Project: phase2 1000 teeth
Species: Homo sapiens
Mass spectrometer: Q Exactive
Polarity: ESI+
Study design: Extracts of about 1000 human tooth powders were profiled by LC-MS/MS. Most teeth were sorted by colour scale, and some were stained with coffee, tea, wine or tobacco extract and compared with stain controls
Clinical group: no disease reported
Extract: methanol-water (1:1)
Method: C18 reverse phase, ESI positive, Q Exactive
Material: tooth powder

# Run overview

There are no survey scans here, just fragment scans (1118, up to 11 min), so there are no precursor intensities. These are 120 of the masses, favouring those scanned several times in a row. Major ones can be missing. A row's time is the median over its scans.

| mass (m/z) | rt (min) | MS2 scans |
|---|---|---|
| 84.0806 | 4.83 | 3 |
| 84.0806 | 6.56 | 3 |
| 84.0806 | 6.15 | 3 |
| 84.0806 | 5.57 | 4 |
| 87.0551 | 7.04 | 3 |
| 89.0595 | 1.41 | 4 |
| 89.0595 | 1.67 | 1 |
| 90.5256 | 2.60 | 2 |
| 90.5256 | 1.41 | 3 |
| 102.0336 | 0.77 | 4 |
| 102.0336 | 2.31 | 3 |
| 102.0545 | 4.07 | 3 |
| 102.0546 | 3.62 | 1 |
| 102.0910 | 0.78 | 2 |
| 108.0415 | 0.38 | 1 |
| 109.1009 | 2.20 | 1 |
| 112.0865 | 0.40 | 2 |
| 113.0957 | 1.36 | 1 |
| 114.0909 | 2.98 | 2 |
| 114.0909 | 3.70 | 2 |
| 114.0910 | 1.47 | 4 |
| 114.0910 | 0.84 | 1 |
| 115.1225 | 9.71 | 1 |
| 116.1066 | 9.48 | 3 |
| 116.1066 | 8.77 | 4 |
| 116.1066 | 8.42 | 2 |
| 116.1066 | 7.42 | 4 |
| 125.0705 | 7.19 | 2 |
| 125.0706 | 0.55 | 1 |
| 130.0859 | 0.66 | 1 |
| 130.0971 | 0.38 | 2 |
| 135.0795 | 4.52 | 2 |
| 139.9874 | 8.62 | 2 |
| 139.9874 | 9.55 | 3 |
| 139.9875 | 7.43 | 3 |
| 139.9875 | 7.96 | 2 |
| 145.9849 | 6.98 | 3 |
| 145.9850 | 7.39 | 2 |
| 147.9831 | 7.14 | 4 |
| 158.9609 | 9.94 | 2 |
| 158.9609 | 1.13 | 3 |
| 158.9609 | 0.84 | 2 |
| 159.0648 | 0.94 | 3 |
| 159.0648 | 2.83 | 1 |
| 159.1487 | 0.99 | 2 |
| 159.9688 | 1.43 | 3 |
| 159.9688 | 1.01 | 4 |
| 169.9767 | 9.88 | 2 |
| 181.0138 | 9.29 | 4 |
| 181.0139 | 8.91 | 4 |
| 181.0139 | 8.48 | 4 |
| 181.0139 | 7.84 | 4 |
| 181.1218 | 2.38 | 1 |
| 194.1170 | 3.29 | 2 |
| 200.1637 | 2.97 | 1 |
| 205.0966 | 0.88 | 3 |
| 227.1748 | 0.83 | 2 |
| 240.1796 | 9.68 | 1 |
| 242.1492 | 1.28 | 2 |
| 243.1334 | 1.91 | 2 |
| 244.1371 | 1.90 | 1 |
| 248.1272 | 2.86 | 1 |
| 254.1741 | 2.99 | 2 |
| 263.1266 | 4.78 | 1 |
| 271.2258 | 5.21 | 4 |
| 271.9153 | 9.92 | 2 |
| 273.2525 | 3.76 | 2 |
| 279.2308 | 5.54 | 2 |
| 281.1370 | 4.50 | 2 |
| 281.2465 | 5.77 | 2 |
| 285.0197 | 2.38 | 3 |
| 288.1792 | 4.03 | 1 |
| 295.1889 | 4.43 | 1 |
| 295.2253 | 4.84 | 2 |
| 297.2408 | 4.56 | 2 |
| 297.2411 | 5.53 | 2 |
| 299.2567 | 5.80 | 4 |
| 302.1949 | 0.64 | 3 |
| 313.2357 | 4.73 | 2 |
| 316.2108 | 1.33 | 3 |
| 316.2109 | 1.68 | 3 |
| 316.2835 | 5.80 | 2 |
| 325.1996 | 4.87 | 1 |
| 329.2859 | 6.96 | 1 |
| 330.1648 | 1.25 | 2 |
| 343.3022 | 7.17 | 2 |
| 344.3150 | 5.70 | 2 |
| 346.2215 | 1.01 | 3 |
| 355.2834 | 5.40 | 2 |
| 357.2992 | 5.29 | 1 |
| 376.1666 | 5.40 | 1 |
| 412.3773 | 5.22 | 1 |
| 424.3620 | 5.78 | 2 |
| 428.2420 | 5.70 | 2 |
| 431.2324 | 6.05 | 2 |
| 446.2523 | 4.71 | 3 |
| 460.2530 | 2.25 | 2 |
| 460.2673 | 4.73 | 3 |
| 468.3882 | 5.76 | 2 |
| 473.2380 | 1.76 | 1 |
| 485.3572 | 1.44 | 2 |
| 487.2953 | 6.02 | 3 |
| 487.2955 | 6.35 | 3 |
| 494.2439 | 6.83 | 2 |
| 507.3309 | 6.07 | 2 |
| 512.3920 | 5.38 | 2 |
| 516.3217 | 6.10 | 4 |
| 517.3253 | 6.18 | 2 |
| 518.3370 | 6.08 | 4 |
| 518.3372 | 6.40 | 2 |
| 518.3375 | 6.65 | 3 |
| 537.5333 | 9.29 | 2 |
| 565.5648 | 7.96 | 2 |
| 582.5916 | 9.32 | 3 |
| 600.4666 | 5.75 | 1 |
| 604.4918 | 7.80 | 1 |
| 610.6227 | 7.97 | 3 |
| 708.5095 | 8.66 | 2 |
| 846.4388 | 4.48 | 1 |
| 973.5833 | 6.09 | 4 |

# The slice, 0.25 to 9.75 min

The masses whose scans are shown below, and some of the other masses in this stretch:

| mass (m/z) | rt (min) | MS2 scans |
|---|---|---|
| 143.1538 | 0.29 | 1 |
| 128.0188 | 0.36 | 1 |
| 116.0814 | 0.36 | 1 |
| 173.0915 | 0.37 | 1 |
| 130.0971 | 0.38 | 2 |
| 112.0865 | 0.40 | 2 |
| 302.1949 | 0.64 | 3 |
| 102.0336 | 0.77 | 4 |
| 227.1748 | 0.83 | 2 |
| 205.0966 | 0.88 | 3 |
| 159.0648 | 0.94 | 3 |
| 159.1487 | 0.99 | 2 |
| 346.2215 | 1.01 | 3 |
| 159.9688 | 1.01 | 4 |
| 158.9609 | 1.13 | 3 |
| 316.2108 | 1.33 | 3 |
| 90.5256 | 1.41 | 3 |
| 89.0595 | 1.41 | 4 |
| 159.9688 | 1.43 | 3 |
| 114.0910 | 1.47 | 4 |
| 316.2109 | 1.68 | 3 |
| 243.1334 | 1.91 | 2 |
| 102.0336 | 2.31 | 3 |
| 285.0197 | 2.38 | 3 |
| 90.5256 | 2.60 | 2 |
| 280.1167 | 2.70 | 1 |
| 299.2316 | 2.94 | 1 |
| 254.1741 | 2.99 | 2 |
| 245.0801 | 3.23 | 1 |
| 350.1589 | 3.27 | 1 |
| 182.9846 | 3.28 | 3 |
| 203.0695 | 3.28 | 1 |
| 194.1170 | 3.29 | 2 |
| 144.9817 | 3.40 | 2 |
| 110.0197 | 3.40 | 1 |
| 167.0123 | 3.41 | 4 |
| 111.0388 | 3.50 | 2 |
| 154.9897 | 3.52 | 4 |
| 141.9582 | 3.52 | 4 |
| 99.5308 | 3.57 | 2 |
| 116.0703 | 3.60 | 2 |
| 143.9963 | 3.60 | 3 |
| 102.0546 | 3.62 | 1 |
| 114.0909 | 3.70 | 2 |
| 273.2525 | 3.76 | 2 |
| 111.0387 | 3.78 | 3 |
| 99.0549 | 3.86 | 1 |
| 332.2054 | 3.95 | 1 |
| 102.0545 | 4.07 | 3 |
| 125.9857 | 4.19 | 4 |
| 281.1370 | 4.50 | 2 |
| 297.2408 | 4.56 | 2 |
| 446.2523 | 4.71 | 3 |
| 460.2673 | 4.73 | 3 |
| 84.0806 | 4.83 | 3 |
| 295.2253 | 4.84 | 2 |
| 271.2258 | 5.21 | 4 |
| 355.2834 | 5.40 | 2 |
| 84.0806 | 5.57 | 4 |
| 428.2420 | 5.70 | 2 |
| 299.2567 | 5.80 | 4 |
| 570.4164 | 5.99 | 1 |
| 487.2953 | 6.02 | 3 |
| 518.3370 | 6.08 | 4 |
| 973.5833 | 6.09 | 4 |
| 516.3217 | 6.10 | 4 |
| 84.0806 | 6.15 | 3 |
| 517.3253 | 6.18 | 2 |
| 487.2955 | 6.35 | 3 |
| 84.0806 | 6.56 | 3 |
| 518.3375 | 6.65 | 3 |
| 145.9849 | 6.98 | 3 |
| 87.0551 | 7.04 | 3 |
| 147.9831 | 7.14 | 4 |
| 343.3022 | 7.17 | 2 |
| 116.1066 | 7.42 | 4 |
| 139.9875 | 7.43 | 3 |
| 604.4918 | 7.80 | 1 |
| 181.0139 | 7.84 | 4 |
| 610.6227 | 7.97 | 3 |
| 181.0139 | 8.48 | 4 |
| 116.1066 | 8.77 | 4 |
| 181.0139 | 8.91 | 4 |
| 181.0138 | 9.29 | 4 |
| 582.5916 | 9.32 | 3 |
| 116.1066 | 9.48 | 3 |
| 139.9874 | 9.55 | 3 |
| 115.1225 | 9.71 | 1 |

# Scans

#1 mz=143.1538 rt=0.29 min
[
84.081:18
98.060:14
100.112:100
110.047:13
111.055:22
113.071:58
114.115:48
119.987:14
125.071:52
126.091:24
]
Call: Ion C8H19N2+, likely [M+H]+ of C8H18N2; structure open.

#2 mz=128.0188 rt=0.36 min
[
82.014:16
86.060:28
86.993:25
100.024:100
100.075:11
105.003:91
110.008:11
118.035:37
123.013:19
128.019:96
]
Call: Likely magnesium adduct ion: MgC3H6NO3+.

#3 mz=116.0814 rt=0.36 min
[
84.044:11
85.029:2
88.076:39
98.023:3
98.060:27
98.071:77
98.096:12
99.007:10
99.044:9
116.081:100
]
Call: Ion C4H10N3O+, likely [M+H]+ of C4H9N3O; structure open.

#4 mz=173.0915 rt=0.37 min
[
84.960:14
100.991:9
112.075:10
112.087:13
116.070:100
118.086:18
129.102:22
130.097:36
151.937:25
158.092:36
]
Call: Ion C7H13N2O3+, likely [M+H]+ of C7H12N2O3; structure open.
Assigned peaks: 129.102 C6H13N2O+ (CO2 lost); 118.086 C5H12NO2+ (C2HNO lost); 116.070 C5H10NO2+ (C2H3NO lost); 112.075 C6H10NO+ (CH3NO2 lost)
Ranked candidates for C7H12N2O3 [M+H]+: Glycyl-L-proline, NCC(=O)N1CCCC1C(=O)O: 14%; something else: 86%

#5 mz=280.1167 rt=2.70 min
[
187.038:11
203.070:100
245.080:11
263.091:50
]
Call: Ion C14H18NO5+, likely [M+NH4]+ of C14H14O5; structure open. Class: Coumarins and derivatives.
Assigned peaks: 263.091 C14H15O5+ (NH3 lost); 245.080 C14H13O4+ (H2O + NH3 lost); 203.070 C12H11O3+ (C2H7NO2 lost); 187.038 C11H7O3+
Ranked candidates for C14H14O5 [M+NH4]+: Khellactone, CC1(C)Oc2ccc3ccc(=O)oc3c2C(O)C1O: 20%; CC1(C)Oc2c(ccc3ccc(=O)oc23)C(O)C1O: 8%; something else: 72%

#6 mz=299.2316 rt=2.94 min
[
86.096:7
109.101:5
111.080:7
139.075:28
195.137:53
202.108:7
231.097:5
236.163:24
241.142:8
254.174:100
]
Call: Tentative composition C16H31N2O3+. Another ion of the same compound would help confirm this.
Assigned peaks: 254.174 C14H24NO3+ (C2H7N lost); 236.163 C14H22NO2+; 195.137 C12H19O2+; 139.075 C8H11O2+; 111.080 C7H11O+; 109.101 C8H13+; 86.096 C5H12N+

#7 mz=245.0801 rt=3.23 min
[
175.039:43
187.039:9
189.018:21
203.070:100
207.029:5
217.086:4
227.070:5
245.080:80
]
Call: Composition C14H13O4+; not identified further. Class: Coumarins and derivatives.
Assigned peaks: 245.080 precursor; 227.070 C14H11O3+ (H2O lost); 217.086 C13H13O3+ (CO lost); 203.070 C12H11O3+ (C2H2O lost); 187.039 C11H7O3+ (C3H6O lost); 175.039 C10H7O3+ (C4H6O lost)

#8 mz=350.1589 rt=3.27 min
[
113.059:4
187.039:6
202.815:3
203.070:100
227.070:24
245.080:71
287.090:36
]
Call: Composition C18H24NO6+; not identified further. Class: Coumarins and derivatives.
Assigned peaks: 287.090 C16H15O5+; 245.080 C14H13O4+; 203.070 C12H11O3+; 187.039 C11H7O3+; 113.059 C6H9O2+

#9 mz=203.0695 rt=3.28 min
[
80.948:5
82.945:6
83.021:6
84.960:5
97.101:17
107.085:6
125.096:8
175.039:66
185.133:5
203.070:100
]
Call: Tentative composition C12H11O3+.
Assigned peaks: 203.070 precursor; 175.039 C10H7O3+ (C2H4 lost)
Ranked candidates for C12H10O3 [M+H]+: 8-methyl-8,9-dihydrofuro[2,3-h]chromen-2-one, CC1Cc2c(ccc3ccc(=O)oc23)O1: 5%; 2-ethoxynaphthalene-1,4-dione, CCOC1=CC(=O)c2ccccc2C1=O: 3%; 7,8-dihydro-6H-furo[2,3-g]chromene-2-carbaldehyde, O=Cc1cc2cc3c(cc2o1)CCCO3: 3%; something else: 89%

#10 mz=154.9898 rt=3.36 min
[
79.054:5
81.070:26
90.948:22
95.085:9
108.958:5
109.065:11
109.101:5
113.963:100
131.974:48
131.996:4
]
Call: Likely iron adduct ion: FeC4H7N2O+.

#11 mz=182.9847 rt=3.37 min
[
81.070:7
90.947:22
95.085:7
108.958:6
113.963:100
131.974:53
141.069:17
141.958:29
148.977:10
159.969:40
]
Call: Reads as inorganic or metal-containing ion.

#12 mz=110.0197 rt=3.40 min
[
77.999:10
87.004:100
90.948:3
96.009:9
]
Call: Reads as inorganic or metal-containing ion.

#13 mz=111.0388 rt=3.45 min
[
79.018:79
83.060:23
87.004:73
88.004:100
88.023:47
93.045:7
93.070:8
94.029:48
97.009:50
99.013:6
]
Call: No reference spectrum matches. No confident formula.

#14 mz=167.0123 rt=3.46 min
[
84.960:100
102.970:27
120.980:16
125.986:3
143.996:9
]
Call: Reads as inorganic or metal-containing ion.

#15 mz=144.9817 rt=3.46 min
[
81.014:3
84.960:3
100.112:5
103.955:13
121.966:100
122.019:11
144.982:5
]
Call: Reads as inorganic or metal-containing ion.

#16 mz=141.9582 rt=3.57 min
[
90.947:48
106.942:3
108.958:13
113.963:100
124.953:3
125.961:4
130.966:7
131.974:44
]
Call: Reads as inorganic or metal-containing ion.

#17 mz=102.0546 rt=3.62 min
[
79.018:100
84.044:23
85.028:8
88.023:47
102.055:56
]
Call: Ion C4H8NO2+, likely [M+H]+ of C4H7NO2; structure open. Some main peaks are unassigned, so the spectrum may be mixed.

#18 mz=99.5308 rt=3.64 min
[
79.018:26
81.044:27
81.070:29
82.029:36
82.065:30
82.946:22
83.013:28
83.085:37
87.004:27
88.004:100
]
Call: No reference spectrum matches. No confident formula.

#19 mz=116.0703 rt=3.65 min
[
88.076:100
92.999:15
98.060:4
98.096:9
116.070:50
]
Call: Ion C5H10NO2+, likely [M+H]+ of C5H9NO2; structure open.
Assigned peaks: 116.070 precursor; 98.060 C5H8NO+ (H2O lost); 88.076 C4H10NO+ (CO lost)

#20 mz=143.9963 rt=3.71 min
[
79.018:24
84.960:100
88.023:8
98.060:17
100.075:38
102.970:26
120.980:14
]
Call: Likely calcium adduct ion: CaC3H6NO3+.

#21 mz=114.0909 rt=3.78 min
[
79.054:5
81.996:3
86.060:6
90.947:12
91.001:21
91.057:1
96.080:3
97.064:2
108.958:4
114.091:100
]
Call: Composition C6H12NO+; not identified further.

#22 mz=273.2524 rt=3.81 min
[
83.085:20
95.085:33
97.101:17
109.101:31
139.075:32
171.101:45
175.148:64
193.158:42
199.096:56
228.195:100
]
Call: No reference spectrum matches. No confident formula. Neutral losses: C2H7N to 228.195. By mass alone: 97.101 C7H13+, 83.085 C6H11+.

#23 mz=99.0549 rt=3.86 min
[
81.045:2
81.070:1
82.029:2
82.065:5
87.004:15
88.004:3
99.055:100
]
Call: Ion C4H7N2O+, likely [M+H]+ of C4H6N2O; structure open.

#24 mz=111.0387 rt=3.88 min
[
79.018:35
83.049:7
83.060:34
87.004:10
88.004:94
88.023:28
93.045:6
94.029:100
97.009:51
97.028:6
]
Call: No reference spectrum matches. No confident formula.

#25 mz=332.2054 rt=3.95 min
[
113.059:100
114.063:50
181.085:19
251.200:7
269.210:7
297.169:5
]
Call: Tentative composition C16H30NO6+.
Assigned peaks: 297.169 C16H25O5+ (H2O + NH3 lost); 181.085 C10H13O3+; 113.059 C6H9O2+

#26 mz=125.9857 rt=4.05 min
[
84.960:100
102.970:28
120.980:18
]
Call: Likely calcium adduct ion: CaC3H4NO2+.

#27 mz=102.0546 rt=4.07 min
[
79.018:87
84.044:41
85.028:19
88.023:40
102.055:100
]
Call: Ion C4H8NO2+, likely [M+H]+ of C4H7NO2; structure open.

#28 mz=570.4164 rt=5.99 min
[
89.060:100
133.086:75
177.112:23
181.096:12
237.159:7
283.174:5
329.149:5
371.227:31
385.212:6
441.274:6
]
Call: Ion C28H60NO10+, likely [M+NH4]+ of C28H56O10; structure open.
Assigned peaks: 371.227 C16H35O9+; 283.174 C12H27O7+; 177.112 C8H17O4+; 133.086 C6H13O3+; 89.060 C4H9O2+

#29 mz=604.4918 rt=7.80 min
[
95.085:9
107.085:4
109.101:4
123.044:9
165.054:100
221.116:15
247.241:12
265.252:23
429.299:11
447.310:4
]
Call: Ion C37H66NO5+, likely [M+NH4]+ of C37H62O5; structure open.
Assigned peaks: 265.252 C18H33O+; 247.241 C18H31+; 221.116 C13H17O3+; 165.054 C9H9O3+; 123.044 C7H7O2+; 109.101 C8H13+; 95.085 C7H11+

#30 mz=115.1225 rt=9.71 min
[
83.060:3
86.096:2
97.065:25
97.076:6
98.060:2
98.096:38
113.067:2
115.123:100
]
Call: Ion C6H15N2+, likely [M+H]+ of C6H14N2; structure open.
Assigned peaks: 115.123 precursor; 98.096 C6H12N+ (NH3 lost); 86.096 C5H12N+ (CH3N lost)
Ranked candidates for C6H14N2 [M+H]+: 1,2-Cyclohexanediamine, NC1CCCCC1N: 35%; something else: 65%

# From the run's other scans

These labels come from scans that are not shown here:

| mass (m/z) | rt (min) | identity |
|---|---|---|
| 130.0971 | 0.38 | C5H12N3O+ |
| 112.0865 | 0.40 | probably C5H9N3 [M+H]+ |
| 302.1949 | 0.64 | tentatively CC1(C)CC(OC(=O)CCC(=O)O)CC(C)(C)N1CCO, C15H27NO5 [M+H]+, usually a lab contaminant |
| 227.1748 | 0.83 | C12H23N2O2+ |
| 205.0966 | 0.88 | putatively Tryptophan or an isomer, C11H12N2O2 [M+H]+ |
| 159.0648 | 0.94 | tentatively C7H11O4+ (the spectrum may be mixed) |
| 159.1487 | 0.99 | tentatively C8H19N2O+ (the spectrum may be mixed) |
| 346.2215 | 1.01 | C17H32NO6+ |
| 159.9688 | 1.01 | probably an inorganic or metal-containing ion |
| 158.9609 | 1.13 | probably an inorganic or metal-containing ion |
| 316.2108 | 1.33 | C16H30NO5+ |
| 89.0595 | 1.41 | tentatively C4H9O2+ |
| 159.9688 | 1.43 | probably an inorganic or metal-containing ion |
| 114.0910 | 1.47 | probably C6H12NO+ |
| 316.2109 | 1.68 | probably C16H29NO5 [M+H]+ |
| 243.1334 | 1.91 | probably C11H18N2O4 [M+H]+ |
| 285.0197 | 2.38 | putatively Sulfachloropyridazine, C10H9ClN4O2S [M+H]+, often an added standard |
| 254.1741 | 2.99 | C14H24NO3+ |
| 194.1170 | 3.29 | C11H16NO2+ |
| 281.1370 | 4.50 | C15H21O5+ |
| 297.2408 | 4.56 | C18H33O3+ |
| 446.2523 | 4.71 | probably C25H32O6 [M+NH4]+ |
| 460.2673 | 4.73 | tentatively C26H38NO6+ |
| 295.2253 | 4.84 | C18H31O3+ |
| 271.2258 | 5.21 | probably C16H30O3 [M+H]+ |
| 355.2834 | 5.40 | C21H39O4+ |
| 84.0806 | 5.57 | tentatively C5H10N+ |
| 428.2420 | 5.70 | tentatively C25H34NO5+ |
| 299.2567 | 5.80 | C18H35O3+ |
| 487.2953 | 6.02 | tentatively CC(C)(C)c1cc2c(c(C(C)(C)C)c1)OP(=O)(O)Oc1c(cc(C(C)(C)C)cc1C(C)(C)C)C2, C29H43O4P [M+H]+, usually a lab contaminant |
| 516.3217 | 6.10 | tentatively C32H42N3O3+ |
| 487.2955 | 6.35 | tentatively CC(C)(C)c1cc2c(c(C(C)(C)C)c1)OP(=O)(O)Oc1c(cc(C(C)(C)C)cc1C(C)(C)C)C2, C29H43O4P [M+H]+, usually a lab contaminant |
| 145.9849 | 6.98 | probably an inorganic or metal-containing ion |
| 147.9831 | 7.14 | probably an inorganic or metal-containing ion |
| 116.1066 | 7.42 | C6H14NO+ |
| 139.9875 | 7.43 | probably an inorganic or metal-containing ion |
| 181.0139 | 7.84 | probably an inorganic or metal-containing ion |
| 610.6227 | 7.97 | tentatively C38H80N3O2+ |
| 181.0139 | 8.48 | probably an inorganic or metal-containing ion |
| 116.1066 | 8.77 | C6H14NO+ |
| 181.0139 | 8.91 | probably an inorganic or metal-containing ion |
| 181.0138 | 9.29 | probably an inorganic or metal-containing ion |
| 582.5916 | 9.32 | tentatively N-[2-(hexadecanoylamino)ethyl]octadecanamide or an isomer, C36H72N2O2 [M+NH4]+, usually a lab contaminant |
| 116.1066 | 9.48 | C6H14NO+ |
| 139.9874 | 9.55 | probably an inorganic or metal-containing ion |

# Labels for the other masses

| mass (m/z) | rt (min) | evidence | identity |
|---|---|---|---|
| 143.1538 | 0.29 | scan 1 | probably C8H18N2 [M+H]+ |
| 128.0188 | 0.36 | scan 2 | probably a magnesium adduct ion |
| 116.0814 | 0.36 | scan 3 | probably C4H9N3O [M+H]+ |
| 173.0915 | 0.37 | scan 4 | probably C7H12N2O3 [M+H]+ |
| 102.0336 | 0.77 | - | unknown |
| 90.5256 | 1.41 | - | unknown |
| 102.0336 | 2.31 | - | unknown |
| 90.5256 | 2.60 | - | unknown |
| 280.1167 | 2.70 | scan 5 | probably C14H14O5 [M+NH4]+ |
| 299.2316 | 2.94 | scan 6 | tentatively C16H31N2O3+ |
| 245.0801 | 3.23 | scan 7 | C14H13O4+ |
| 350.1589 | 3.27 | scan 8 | C18H24NO6+ |
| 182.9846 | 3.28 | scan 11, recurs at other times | probably an inorganic or metal-containing ion (perhaps background, or a peak's tail) |
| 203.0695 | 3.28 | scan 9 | tentatively C12H11O3+ |
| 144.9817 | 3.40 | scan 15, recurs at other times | probably an inorganic or metal-containing ion (perhaps background, or a peak's tail) |
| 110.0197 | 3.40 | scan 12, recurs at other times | probably an inorganic or metal-containing ion (perhaps background, or a peak's tail) |
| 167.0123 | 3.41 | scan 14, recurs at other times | probably an inorganic or metal-containing ion (perhaps background, or a peak's tail) |
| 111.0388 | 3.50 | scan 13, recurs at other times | unknown (perhaps background, or a peak's tail) |
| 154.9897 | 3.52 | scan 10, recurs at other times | probably an iron adduct ion (perhaps background, or a peak's tail) |
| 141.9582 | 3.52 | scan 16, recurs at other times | probably an inorganic or metal-containing ion (perhaps background, or a peak's tail) |
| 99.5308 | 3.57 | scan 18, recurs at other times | unknown (perhaps background, or a peak's tail) |
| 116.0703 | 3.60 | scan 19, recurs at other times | probably C5H9NO2 [M+H]+ (perhaps background, or a peak's tail) |
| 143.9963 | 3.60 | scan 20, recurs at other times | probably a calcium adduct ion (perhaps background, or a peak's tail) |
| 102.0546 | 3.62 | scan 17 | probably C4H7NO2 [M+H]+ (the spectrum may be mixed) |
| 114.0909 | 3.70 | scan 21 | probably C6H12NO+ |
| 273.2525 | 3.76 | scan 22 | unknown |
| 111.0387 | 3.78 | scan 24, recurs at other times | unknown (perhaps background, or a peak's tail) |
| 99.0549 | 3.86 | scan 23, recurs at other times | probably C4H6N2O [M+H]+ (perhaps background, or a peak's tail) |
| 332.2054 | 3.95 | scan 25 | tentatively C16H30NO6+ |
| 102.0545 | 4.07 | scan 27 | probably C4H7NO2 [M+H]+ |
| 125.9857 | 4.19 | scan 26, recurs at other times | probably a calcium adduct ion (perhaps background, or a peak's tail) |
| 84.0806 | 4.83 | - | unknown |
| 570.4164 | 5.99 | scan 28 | probably C28H56O10 [M+NH4]+ |
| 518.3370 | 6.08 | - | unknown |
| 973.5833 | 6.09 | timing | probably [2M+H]+ of the molecule that gives 487.2953 (C29H43O4P), usually a lab contaminant |
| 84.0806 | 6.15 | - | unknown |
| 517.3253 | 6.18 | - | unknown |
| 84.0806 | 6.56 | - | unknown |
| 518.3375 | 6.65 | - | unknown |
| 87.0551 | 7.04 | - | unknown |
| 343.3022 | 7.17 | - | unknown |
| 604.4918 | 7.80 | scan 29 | probably C37H62O5 [M+NH4]+ |
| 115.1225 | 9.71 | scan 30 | probably C6H14N2 [M+H]+ |

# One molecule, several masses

- At 6.02 min, 2 masses probably come from one molecule, tentatively CC(C)(C)c1cc2c(c(C(C)(C)C)c1)OP(=O)(O)Oc1c(cc(C(C)(C)C)cc1C(C)(C)C)C2 (C29H43O4P), usually a lab contaminant: 487.2953 [M+H]+ and 973.5833 [2M+H]+.